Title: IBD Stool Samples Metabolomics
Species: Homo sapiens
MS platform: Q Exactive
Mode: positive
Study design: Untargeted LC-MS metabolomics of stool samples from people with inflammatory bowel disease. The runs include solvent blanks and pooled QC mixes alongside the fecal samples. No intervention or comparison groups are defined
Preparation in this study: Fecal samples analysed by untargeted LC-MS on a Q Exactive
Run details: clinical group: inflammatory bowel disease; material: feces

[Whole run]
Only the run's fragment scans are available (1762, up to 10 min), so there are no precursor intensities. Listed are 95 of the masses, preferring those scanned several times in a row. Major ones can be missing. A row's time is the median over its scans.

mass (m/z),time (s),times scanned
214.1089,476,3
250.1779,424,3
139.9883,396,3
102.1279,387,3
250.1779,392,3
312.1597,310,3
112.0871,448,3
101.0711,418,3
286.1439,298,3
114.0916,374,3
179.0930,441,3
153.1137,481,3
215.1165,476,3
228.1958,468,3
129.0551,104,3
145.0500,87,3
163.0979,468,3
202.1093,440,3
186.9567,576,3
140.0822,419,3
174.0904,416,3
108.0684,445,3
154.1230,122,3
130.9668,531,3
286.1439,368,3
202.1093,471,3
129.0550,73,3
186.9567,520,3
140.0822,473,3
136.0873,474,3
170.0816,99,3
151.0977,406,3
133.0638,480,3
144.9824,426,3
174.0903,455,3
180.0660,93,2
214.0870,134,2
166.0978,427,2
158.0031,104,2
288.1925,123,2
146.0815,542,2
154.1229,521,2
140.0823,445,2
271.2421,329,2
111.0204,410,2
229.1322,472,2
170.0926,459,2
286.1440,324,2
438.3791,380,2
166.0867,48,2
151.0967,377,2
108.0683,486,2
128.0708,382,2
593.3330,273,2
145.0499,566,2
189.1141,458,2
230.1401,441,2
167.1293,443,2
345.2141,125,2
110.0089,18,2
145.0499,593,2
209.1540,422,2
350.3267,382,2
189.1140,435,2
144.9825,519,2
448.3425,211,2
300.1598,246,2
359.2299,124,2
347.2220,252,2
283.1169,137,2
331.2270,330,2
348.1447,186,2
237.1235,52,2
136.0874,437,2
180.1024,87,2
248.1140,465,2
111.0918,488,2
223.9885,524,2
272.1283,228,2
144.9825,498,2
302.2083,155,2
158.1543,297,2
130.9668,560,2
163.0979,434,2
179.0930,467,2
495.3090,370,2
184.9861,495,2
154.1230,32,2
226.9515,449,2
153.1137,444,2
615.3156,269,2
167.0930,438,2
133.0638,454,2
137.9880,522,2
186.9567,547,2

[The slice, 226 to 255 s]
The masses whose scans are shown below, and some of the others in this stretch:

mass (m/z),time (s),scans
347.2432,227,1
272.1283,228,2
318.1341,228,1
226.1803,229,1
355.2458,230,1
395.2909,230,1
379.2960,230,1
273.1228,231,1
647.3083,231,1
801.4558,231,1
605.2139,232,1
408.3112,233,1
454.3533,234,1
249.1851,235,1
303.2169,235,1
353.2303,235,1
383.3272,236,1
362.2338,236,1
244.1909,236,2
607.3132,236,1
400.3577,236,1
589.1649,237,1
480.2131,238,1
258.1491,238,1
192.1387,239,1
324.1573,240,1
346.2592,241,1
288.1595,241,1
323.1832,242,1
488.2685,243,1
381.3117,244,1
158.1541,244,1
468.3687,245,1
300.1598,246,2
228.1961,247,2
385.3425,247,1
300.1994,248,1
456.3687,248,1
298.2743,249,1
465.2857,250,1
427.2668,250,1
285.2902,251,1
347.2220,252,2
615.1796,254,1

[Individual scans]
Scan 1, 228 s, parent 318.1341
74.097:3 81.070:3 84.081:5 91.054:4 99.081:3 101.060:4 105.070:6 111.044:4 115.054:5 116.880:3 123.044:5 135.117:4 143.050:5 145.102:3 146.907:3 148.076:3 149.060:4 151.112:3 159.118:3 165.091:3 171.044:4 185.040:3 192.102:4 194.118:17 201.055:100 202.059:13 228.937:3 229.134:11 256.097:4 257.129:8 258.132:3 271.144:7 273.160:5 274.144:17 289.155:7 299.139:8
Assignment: Ion C17H20NO5+, likely [M+H]+ of C17H19NO5; structure open.
Annotated peaks: 84.081: C5H10N+; 91.054: C7H7+; 105.070: C8H9+; 115.054: C9H7+; 123.044: C7H7O2+; 135.117: C10H15+; 143.050: C10H7O+; 194.118: C11H16NO2+; 201.055: C12H9O3+; 274.144: C16H20NO3+ (loss of CO2)
Chance of each structure for C17H19NO5 [M+H]+: 23% CC(C)C(NC(=O)C=CC=Cc1ccc2c(c1)OCO2)C(=O)O; 6% CC(CCNC(=O)C=CC=Cc1ccc2c(c1)OCO2)C(=O)O (in silico); 71% not listed

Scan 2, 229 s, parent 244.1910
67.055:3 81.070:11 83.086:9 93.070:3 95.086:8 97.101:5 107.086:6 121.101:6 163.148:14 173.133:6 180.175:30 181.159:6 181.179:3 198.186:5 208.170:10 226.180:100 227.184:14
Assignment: Ion C13H26NO3+, likely [M+H]+ of C13H25NO3; structure open. Class: Fatty Acyls.
Annotated peaks: 81.070: C6H9+; 83.086: C6H11+; 95.086: C7H11+; 97.101: C7H13+; 107.086: C8H11+; 121.101: C9H13+; 163.148: C12H19+; 173.133: C13H17+; 180.175: C12H22N+ (loss of CH2O2 + H2O); 181.159: C12H21O+ (loss of CH5NO2); 198.186: C12H24NO+ (loss of CH2O2); 208.170: C13H22NO+ (loss of 2 H2O); 226.180: C13H24NO2+ (loss of H2O)
Chance of each structure for C13H25NO3 [M+H]+: 21% 13-amino-13-oxotridecanoic acid, NC(=O)CCCCCCCCCCCC(=O)O (in silico); 79% not listed

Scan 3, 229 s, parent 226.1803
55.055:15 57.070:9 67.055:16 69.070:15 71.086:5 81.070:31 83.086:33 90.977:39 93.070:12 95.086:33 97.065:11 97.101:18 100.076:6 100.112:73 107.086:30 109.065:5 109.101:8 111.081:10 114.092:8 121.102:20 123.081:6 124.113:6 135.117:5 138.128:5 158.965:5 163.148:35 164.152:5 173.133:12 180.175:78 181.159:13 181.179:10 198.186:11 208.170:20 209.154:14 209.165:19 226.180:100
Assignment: Ion formula C13H24NO2+; adduct and structure open.
Annotated peaks: 55.055: C4H7+; 57.070: C4H9+; 67.055: C5H7+; 69.070: C5H9+; 71.086: C5H11+; 81.070: C6H9+; 83.086: C6H11+; 93.070: C7H9+; 95.086: C7H11+; 97.065: C6H9O+; 97.101: C7H13+; 100.076: C5H10NO+; 100.112: C6H14N+; 107.086: C8H11+; 109.065: C7H9O+; 109.101: C8H13+; 111.081: C7H11O+; 114.092: C6H12NO+; 121.102: C9H13+; 123.081: C8H11O+; 124.113: C8H14N+; 135.117: C10H15+ (loss of C3H9NO2); 138.128: C9H16N+ (loss of C4H8O2); 163.148: C12H19+ (loss of CH5NO2); 173.133: C13H17+ (loss of 2 H2O + NH3); 180.175: C12H22N+ (loss of CH2O2); 181.159: C12H21O+ (loss of CH3NO); 198.186: C12H24NO+ (loss of CO); 208.170: C13H22NO+ (loss of H2O); 209.154: C13H21O2+ (loss of NH3); 226.180: C13H24NO2+ precursor
Chance of each structure: 9% 13-amino-13-oxotridecanoic acid, NC(=O)CCCCCCCCCCCC(=O)O as [M+H-H2O]+ (in silico); 3% azacyclotetradecane-2,14-dione, O=C1CCCCCCCCCCCC(=O)N1 as [M+H]+; 3% 12-(methylamino)-12-oxododecanoic acid, CNC(=O)CCCCCCCCCCC(=O)O as [M+H-H2O]+; 85% not listed

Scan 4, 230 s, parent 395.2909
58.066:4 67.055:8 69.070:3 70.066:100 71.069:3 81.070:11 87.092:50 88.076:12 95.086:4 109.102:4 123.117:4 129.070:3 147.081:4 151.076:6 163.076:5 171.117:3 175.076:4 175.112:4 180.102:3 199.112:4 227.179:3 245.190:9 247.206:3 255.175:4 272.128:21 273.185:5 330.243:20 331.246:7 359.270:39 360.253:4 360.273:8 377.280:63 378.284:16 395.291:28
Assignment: Ion C22H39N2O4+, likely [M+H]+ of C22H38N2O4; structure open.
Annotated peaks: 67.055: C5H7+; 70.066: C4H8N+; 81.070: C6H9+; 87.092: C4H11N2+; 88.076: C4H10NO+; 95.086: C7H11+; 109.102: C8H13+; 147.081: C10H11O+; 151.076: C9H11O2+; 163.076: C10H11O2+; 199.112: C14H15O+; 330.243: C21H32NO2+; 359.270: C22H35N2O2+ (loss of 2 H2O); 360.253: C22H34NO3+ (loss of H2O + NH3); 377.280: C22H37N2O3+ (loss of H2O); 395.291: C22H39N2O4+ precursor

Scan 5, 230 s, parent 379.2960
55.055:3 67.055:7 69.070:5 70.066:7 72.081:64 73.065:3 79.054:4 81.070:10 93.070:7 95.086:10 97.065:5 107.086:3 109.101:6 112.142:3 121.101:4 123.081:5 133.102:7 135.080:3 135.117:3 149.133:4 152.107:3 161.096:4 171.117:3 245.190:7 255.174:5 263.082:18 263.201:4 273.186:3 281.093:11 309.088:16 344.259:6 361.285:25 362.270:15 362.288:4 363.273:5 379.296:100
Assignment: Ion C22H39N2O3+, likely [M+H]+ of C22H38N2O3; structure open.
Annotated peaks: 55.055: C4H7+; 67.055: C5H7+; 69.070: C5H9+; 70.066: C4H8N+; 72.081: C4H10N+; 73.065: C4H9O+; 79.054: C6H7+; 81.070: C6H9+; 93.070: C7H9+; 95.086: C7H11+; 97.065: C6H9O+; 107.086: C8H11+; 109.101: C8H13+; 121.101: C9H13+; 123.081: C8H11O+; 133.102: C10H13+; 135.080: C9H11O+; 135.117: C10H15+; 149.133: C11H17+; 152.107: C9H14NO+; 161.096: C11H13O+; 171.117: C13H15+; 245.190: C17H25O+; 263.201: C17H27O2+; 344.259: C22H34NO2+ (loss of H2O + NH3); 361.285: C22H37N2O2+ (loss of H2O); 362.270: C22H36NO3+ (loss of NH3); 379.296: C22H39N2O3+ precursor

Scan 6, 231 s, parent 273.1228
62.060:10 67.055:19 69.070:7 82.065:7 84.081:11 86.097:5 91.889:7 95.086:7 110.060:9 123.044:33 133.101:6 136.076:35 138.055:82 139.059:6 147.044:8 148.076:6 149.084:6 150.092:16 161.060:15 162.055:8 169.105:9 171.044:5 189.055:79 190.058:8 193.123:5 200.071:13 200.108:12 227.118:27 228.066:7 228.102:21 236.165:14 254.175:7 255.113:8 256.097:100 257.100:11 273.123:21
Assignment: Formula only (level 4): C15H16N2O3, [M+H]+.
Annotated peaks: 62.060: C2H8NO+; 67.055: C5H7+; 69.070: C5H9+; 82.065: C5H8N+; 84.081: C5H10N+; 86.097: C5H12N+; 95.086: C7H11+; 110.060: C6H8NO+; 123.044: C7H7O2+; 133.101: C10H13+; 136.076: C8H10NO+; 138.055: C7H8NO2+; 147.044: C9H7O2+; 148.076: C9H10NO+; 150.092: C9H12NO+; 161.060: C10H9O2+; 162.055: C9H8NO2+; 171.044: C11H7O2+; 189.055: C11H9O3+ (loss of C4H8N2); 200.071: C12H10NO2+ (loss of C3H7NO); 200.108: C13H14NO+ (loss of C2H3NO2); 227.118: C14H15N2O+ (loss of CH2O2); 228.066: C13H10NO3+ (loss of C2H7N); 228.102: C14H14NO2+ (loss of CH3NO); 255.113: C15H15N2O2+ (loss of H2O); 256.097: C15H14NO3+ (loss of NH3); 273.123: C15H17N2O3+ precursor

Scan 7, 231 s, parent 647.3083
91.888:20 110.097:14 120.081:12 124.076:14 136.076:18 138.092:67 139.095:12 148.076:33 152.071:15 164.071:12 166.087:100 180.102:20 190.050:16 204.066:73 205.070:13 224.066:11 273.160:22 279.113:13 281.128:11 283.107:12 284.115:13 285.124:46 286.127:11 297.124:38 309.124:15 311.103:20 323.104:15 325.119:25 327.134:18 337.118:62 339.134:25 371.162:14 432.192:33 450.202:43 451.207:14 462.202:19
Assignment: Ion C35H43N4O8+, likely [M+H]+ of C35H42N4O8; structure open. Class: Tetrapyrroles and derivatives.
Annotated peaks: 110.097: C7H12N+; 120.081: C8H10N+; 124.076: C7H10NO+; 136.076: C8H10NO+; 138.092: C8H12NO+; 148.076: C9H10NO+; 152.071: C8H10NO2+; 164.071: C9H10NO2+; 166.087: C9H12NO2+; 180.102: C10H14NO2+; 190.050: C10H8NO3+; 204.066: C11H10NO3+; 273.160: C16H21N2O2+; 279.113: C17H15N2O2+; 281.128: C17H17N2O2+; 284.115: C16H16N2O3+•; 285.124: C16H17N2O3+; 297.124: C17H17N2O3+; 309.124: C18H17N2O3+; 311.103: C17H15N2O4+; 323.104: C18H15N2O4+; 325.119: C18H17N2O4+; 327.134: C18H19N2O4+; 337.118: C19H17N2O4+; 339.134: C19H19N2O4+; 371.162: C20H23N2O5+; 432.192: C25H26N3O4+; 450.202: C22H30N2O8+•; 462.202: C26H28N3O5+
Chance of each structure for C35H42N4O8 [M+H]+: 13% CCC1=C(C)C(Cc2[nH]c(C3c4[nH]c(Cc5[nH]c(C=O)c(C)c5CCO)c(C)c4C(=O)C3C(=O)OC)c(CCC(=O)O)c2C)NC1=O (in silico); 6% C=CC1=C(C)C(Cc2[nH]c(C3c4[nH]c(CC5(CO)NC(=O)C(C)=C5CC)c(C)c4C(=O)C3C(=O)OC)c(CCC(=O)O)c2C)NC1=O; 81% not listed

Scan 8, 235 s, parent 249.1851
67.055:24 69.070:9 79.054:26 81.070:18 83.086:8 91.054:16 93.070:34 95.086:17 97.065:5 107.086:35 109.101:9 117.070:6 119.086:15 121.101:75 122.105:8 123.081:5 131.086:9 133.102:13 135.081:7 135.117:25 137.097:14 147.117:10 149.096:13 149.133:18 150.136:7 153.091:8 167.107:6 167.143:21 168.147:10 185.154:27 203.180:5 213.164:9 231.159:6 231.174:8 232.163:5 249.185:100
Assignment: Ion formula C16H25O2+; adduct and structure open.
Annotated peaks: 67.055: C5H7+; 69.070: C5H9+; 79.054: C6H7+; 81.070: C6H9+; 83.086: C6H11+; 91.054: C7H7+; 93.070: C7H9+; 95.086: C7H11+; 97.065: C6H9O+; 107.086: C8H11+; 109.101: C8H13+; 117.070: C9H9+; 119.086: C9H11+; 121.101: C9H13+; 123.081: C8H11O+; 131.086: C10H11+; 133.102: C10H13+; 135.081: C9H11O+; 135.117: C10H15+; 137.097: C9H13O+; 147.117: C11H15+; 149.096: C10H13O+; 149.133: C11H17+; 153.091: C9H13O2+ (loss of C7H12); 167.107: C10H15O2+ (loss of C6H10); 167.143: C11H19O+ (loss of C5H6O); 185.154: C11H21O2+ (loss of C5H4); 203.180: C15H23+ (loss of CH2O2); 213.164: C16H21+ (loss of 2 H2O); 231.174: C16H23O+ (loss of H2O); 249.185: C16H25O2+ precursor

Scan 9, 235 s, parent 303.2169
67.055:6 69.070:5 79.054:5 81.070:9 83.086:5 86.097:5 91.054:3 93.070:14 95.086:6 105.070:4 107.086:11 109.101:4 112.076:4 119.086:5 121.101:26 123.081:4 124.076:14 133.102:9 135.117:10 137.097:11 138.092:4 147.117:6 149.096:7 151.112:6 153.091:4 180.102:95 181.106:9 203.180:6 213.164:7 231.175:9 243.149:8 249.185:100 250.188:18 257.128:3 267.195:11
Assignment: Ion C16H31O5+, likely [M+H]+ of C16H30O5; structure open. Class: Fatty Acyls.
Annotated peaks: 67.055: C5H7+; 69.070: C5H9+; 79.054: C6H7+; 81.070: C6H9+; 83.086: C6H11+; 93.070: C7H9+; 95.086: C7H11+; 105.070: C8H9+; 107.086: C8H11+; 109.101: C8H13+; 119.086: C9H11+; 121.101: C9H13+; 123.081: C8H11O+; 133.102: C10H13+; 135.117: C10H15+; 137.097: C9H13O+; 147.117: C11H15+; 149.096: C10H13O+; 151.112: C10H15O+; 203.180: C15H23+; 213.164: C16H21+; 231.175: C16H23O+; 249.185: C16H25O2+ (loss of 3 H2O)

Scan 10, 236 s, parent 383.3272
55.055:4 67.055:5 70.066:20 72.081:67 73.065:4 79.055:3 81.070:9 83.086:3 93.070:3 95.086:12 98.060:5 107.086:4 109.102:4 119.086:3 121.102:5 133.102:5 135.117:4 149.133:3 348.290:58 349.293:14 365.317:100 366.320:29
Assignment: Ion C22H43N2O3+, likely [M+H]+ of C22H42N2O3; structure open.
Annotated peaks: 55.055: C4H7+; 67.055: C5H7+; 70.066: C4H8N+; 72.081: C4H10N+; 73.065: C4H9O+; 81.070: C6H9+; 95.086: C7H11+; 98.060: C5H8NO+; 121.102: C9H13+; 133.102: C10H13+; 348.290: C22H38NO2+ (loss of H2O + NH3); 365.317: C22H41N2O2+ (loss of H2O)

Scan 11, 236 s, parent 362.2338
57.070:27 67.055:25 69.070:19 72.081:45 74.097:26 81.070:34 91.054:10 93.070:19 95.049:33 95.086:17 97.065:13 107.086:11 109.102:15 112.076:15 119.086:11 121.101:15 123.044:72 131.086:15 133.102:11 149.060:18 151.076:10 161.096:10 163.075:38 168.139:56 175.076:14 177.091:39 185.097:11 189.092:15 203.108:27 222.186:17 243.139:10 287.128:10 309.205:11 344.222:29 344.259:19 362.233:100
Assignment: Ion C21H32NO4+, likely [M+H]+ of C21H31NO4; structure open.
Annotated peaks: 57.070: C4H9+; 67.055: C5H7+; 69.070: C5H9+; 72.081: C4H10N+; 74.097: C4H12N+; 81.070: C6H9+; 91.054: C7H7+; 93.070: C7H9+; 95.049: C6H7O+; 95.086: C7H11+; 97.065: C6H9O+; 107.086: C8H11+; 109.102: C8H13+; 112.076: C6H10NO+; 119.086: C9H11+; 121.101: C9H13+; 123.044: C7H7O2+; 131.086: C10H11+; 133.102: C10H13+; 149.060: C9H9O2+; 151.076: C9H11O2+; 161.096: C11H13O+; 163.075: C10H11O2+; 168.139: C10H18NO+; 175.076: C11H11O2+; 177.091: C11H13O2+; 185.097: C13H13O+; 189.092: C12H13O2+; 203.108: C13H15O2+; 222.186: C14H24NO+; 243.139: C16H19O2+; 344.222: C21H30NO3+ (loss of H2O); 362.233: C21H32NO4+ precursor

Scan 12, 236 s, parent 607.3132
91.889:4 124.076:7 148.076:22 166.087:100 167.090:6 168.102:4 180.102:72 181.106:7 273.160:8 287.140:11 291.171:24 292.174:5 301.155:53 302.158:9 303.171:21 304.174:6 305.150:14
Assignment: Ion formula C33H43N4O7+; adduct and structure open. Class: Tetrapyrroles and derivatives.
Annotated peaks: 124.076: C7H10NO+; 148.076: C9H10NO+; 166.087: C9H12NO2+; 180.102: C10H14NO2+; 273.160: C16H21N2O2+; 287.140: C16H19N2O3+; 291.171: C16H23N2O3+; 301.155: C17H21N2O3+; 303.171: C17H23N2O3+; 305.150: C16H21N2O4+

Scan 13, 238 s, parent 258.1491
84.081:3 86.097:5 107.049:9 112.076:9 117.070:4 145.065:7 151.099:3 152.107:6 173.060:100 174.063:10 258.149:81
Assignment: Ion formula C16H20NO2+; adduct and structure open. Class: Piperidines.
Annotated peaks: 86.097: C5H12N+; 107.049: C7H7O+; 112.076: C6H10NO+; 145.065: C10H9O+; 152.107: C9H14NO+; 173.060: C11H9O2+ (loss of C5H11N); 258.149: C16H20NO2+ precursor

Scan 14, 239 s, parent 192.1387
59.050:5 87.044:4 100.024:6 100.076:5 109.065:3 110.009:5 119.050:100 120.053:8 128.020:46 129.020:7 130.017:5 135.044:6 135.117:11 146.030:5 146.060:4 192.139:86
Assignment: Ion formula C12H18NO+; adduct and structure open. Class: Benzene and substituted derivatives.
Annotated peaks: 59.050: C3H7O+; 100.076: C5H10NO+ (loss of C7H8); 119.050: C8H7O+ (loss of C4H11N); 135.117: C10H15+ (loss of C2H3NO); 192.139: C12H18NO+ precursor

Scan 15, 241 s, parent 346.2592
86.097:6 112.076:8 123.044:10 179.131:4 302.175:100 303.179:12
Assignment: Ion formula C18H36NO5+; adduct and structure open. This scan alone may not settle the call. Much of the strong signal is not assigned to this ion.

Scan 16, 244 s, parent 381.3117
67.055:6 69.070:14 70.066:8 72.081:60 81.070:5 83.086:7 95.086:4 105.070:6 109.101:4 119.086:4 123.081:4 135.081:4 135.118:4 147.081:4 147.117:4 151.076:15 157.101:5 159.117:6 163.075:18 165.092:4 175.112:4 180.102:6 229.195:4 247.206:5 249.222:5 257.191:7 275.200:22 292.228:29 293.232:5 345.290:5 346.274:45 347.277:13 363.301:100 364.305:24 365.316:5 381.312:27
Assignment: Ion C22H41N2O3+, likely [M+H]+ of C22H40N2O3; structure open.
Annotated peaks: 67.055: C5H7+; 69.070: C5H9+; 70.066: C4H8N+; 72.081: C4H10N+; 81.070: C6H9+; 83.086: C6H11+; 105.070: C8H9+; 123.081: C8H11O+; 135.081: C9H11O+; 147.081: C10H11O+; 151.076: C9H11O2+; 157.101: C12H13+; 159.117: C12H15+; 163.075: C10H11O2+; 165.092: C10H13O2+; 175.112: C12H15O+; 180.102: C10H14NO2+; 247.206: C17H27O+; 249.222: C17H29O+; 292.228: C18H30NO2+ (loss of C4H11NO); 345.290: C22H37N2O+ (loss of 2 H2O); 346.274: C22H36NO2+ (loss of H2O + NH3); 363.301: C22H39N2O2+ (loss of H2O); 381.312: C22H41N2O3+ precursor

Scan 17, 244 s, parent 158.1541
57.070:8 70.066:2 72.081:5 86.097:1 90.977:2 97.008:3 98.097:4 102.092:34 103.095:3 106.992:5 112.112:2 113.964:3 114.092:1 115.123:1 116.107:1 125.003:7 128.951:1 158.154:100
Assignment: Ion formula C9H20NO+; adduct and structure open.
Annotated peaks: 57.070: C4H9+; 70.066: C4H8N+ (loss of C5H12O); 72.081: C4H10N+ (loss of C5H10O); 86.097: C5H12N+ (loss of C4H8O); 98.097: C6H12N+ (loss of C3H8O); 102.092: C5H12NO+ (loss of C4H8); 112.112: C7H14N+ (loss of C2H6O); 158.154: C9H20NO+ precursor

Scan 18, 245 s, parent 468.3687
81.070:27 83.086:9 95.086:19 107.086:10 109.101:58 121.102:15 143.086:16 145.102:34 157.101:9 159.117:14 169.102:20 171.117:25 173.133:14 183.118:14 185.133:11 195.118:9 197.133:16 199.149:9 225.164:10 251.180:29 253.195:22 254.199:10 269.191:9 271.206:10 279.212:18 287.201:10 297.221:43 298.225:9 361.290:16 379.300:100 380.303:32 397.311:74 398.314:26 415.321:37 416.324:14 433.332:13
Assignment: Ion C27H50NO5+, likely [M+NH4]+ of C27H46O5; structure open. Class: Steroids and steroid derivatives.
Annotated peaks: 81.070: C6H9+; 83.086: C6H11+; 95.086: C7H11+; 107.086: C8H11+; 109.101: C8H13+; 121.102: C9H13+; 143.086: C11H11+; 145.102: C11H13+; 157.101: C12H13+; 159.117: C12H15+; 169.102: C13H13+; 171.117: C13H15+; 173.133: C13H17+; 183.118: C14H15+; 185.133: C14H17+; 195.118: C15H15+; 197.133: C15H17+; 199.149: C15H19+; 225.164: C17H21+; 251.180: C19H23+; 253.195: C19H25+; 379.300: C27H39O+; 397.311: C27H41O2+; 415.321: C27H43O3+ (loss of 2 H2O + NH3); 433.332: C27H45O4+ (loss of H2O + NH3)

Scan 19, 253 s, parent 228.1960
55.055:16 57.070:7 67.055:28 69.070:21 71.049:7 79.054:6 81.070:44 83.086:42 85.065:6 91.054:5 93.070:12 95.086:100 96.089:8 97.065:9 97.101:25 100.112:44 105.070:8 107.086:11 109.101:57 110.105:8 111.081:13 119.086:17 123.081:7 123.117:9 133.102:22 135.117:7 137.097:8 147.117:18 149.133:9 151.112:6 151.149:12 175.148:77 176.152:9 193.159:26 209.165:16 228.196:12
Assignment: Ion formula C13H26NO2+; adduct and structure open.
Annotated peaks: 55.055: C4H7+; 57.070: C4H9+; 67.055: C5H7+; 69.070: C5H9+; 71.049: C4H7O+; 79.054: C6H7+; 81.070: C6H9+; 83.086: C6H11+; 85.065: C5H9O+; 91.054: C7H7+; 93.070: C7H9+; 95.086: C7H11+; 97.065: C6H9O+; 97.101: C7H13+; 100.112: C6H14N+; 105.070: C8H9+; 107.086: C8H11+; 109.101: C8H13+; 111.081: C7H11O+; 119.086: C9H11+; 123.081: C8H11O+; 123.117: C9H15+; 133.102: C10H13+; 135.117: C10H15+; 147.117: C11H15+; 149.133: C11H17+; 151.112: C10H15O+; 151.149: C11H19+ (loss of C2H7NO2); 175.148: C13H19+ (loss of 2 H2O + NH3); 193.159: C13H21O+ (loss of H2O + NH3); 228.196: C13H26NO2+ precursor

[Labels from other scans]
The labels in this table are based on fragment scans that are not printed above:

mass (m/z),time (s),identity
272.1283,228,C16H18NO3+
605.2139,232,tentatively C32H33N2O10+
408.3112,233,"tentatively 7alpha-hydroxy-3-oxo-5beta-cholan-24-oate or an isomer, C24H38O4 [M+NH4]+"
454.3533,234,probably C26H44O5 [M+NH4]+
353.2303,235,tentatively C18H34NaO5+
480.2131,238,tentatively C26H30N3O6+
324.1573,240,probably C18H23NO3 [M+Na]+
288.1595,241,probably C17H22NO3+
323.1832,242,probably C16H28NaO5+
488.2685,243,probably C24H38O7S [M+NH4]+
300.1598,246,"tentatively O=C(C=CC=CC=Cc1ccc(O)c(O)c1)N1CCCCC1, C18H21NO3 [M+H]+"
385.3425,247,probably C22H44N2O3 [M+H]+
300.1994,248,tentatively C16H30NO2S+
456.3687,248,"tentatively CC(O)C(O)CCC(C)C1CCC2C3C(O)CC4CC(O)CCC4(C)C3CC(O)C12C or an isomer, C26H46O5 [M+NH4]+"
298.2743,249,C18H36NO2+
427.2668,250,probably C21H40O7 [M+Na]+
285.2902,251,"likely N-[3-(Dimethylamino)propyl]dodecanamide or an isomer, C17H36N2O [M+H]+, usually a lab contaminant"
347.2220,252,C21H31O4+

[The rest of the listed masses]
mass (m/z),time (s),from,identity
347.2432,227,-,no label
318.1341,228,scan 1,probably C17H19NO5 [M+H]+
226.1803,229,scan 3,C13H24NO2+
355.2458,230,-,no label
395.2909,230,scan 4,probably C22H38N2O4 [M+H]+
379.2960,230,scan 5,probably C22H38N2O3 [M+H]+
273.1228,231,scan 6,probably C15H16N2O3 [M+H]+
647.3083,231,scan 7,probably C35H42N4O8 [M+H]+
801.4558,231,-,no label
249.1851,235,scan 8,C16H25O2+
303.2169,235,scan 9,probably C16H30O5 [M+H]+
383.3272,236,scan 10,probably C22H42N2O3 [M+H]+
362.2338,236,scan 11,probably C21H31NO4 [M+H]+
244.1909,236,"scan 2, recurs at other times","probably C13H25NO3 [M+H]+ (perhaps background, or a peak's tail)"
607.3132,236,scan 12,C33H43N4O7+
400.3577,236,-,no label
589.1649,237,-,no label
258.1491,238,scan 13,C16H20NO2+
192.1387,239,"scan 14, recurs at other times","C12H18NO+ (perhaps background, or a peak's tail)"
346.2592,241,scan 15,probably C18H36NO5+ (the spectrum may be mixed)
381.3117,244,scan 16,probably C22H40N2O3 [M+H]+
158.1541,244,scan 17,C9H20NO+
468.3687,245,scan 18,probably C27H46O5 [M+NH4]+
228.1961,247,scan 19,C13H26NO2+
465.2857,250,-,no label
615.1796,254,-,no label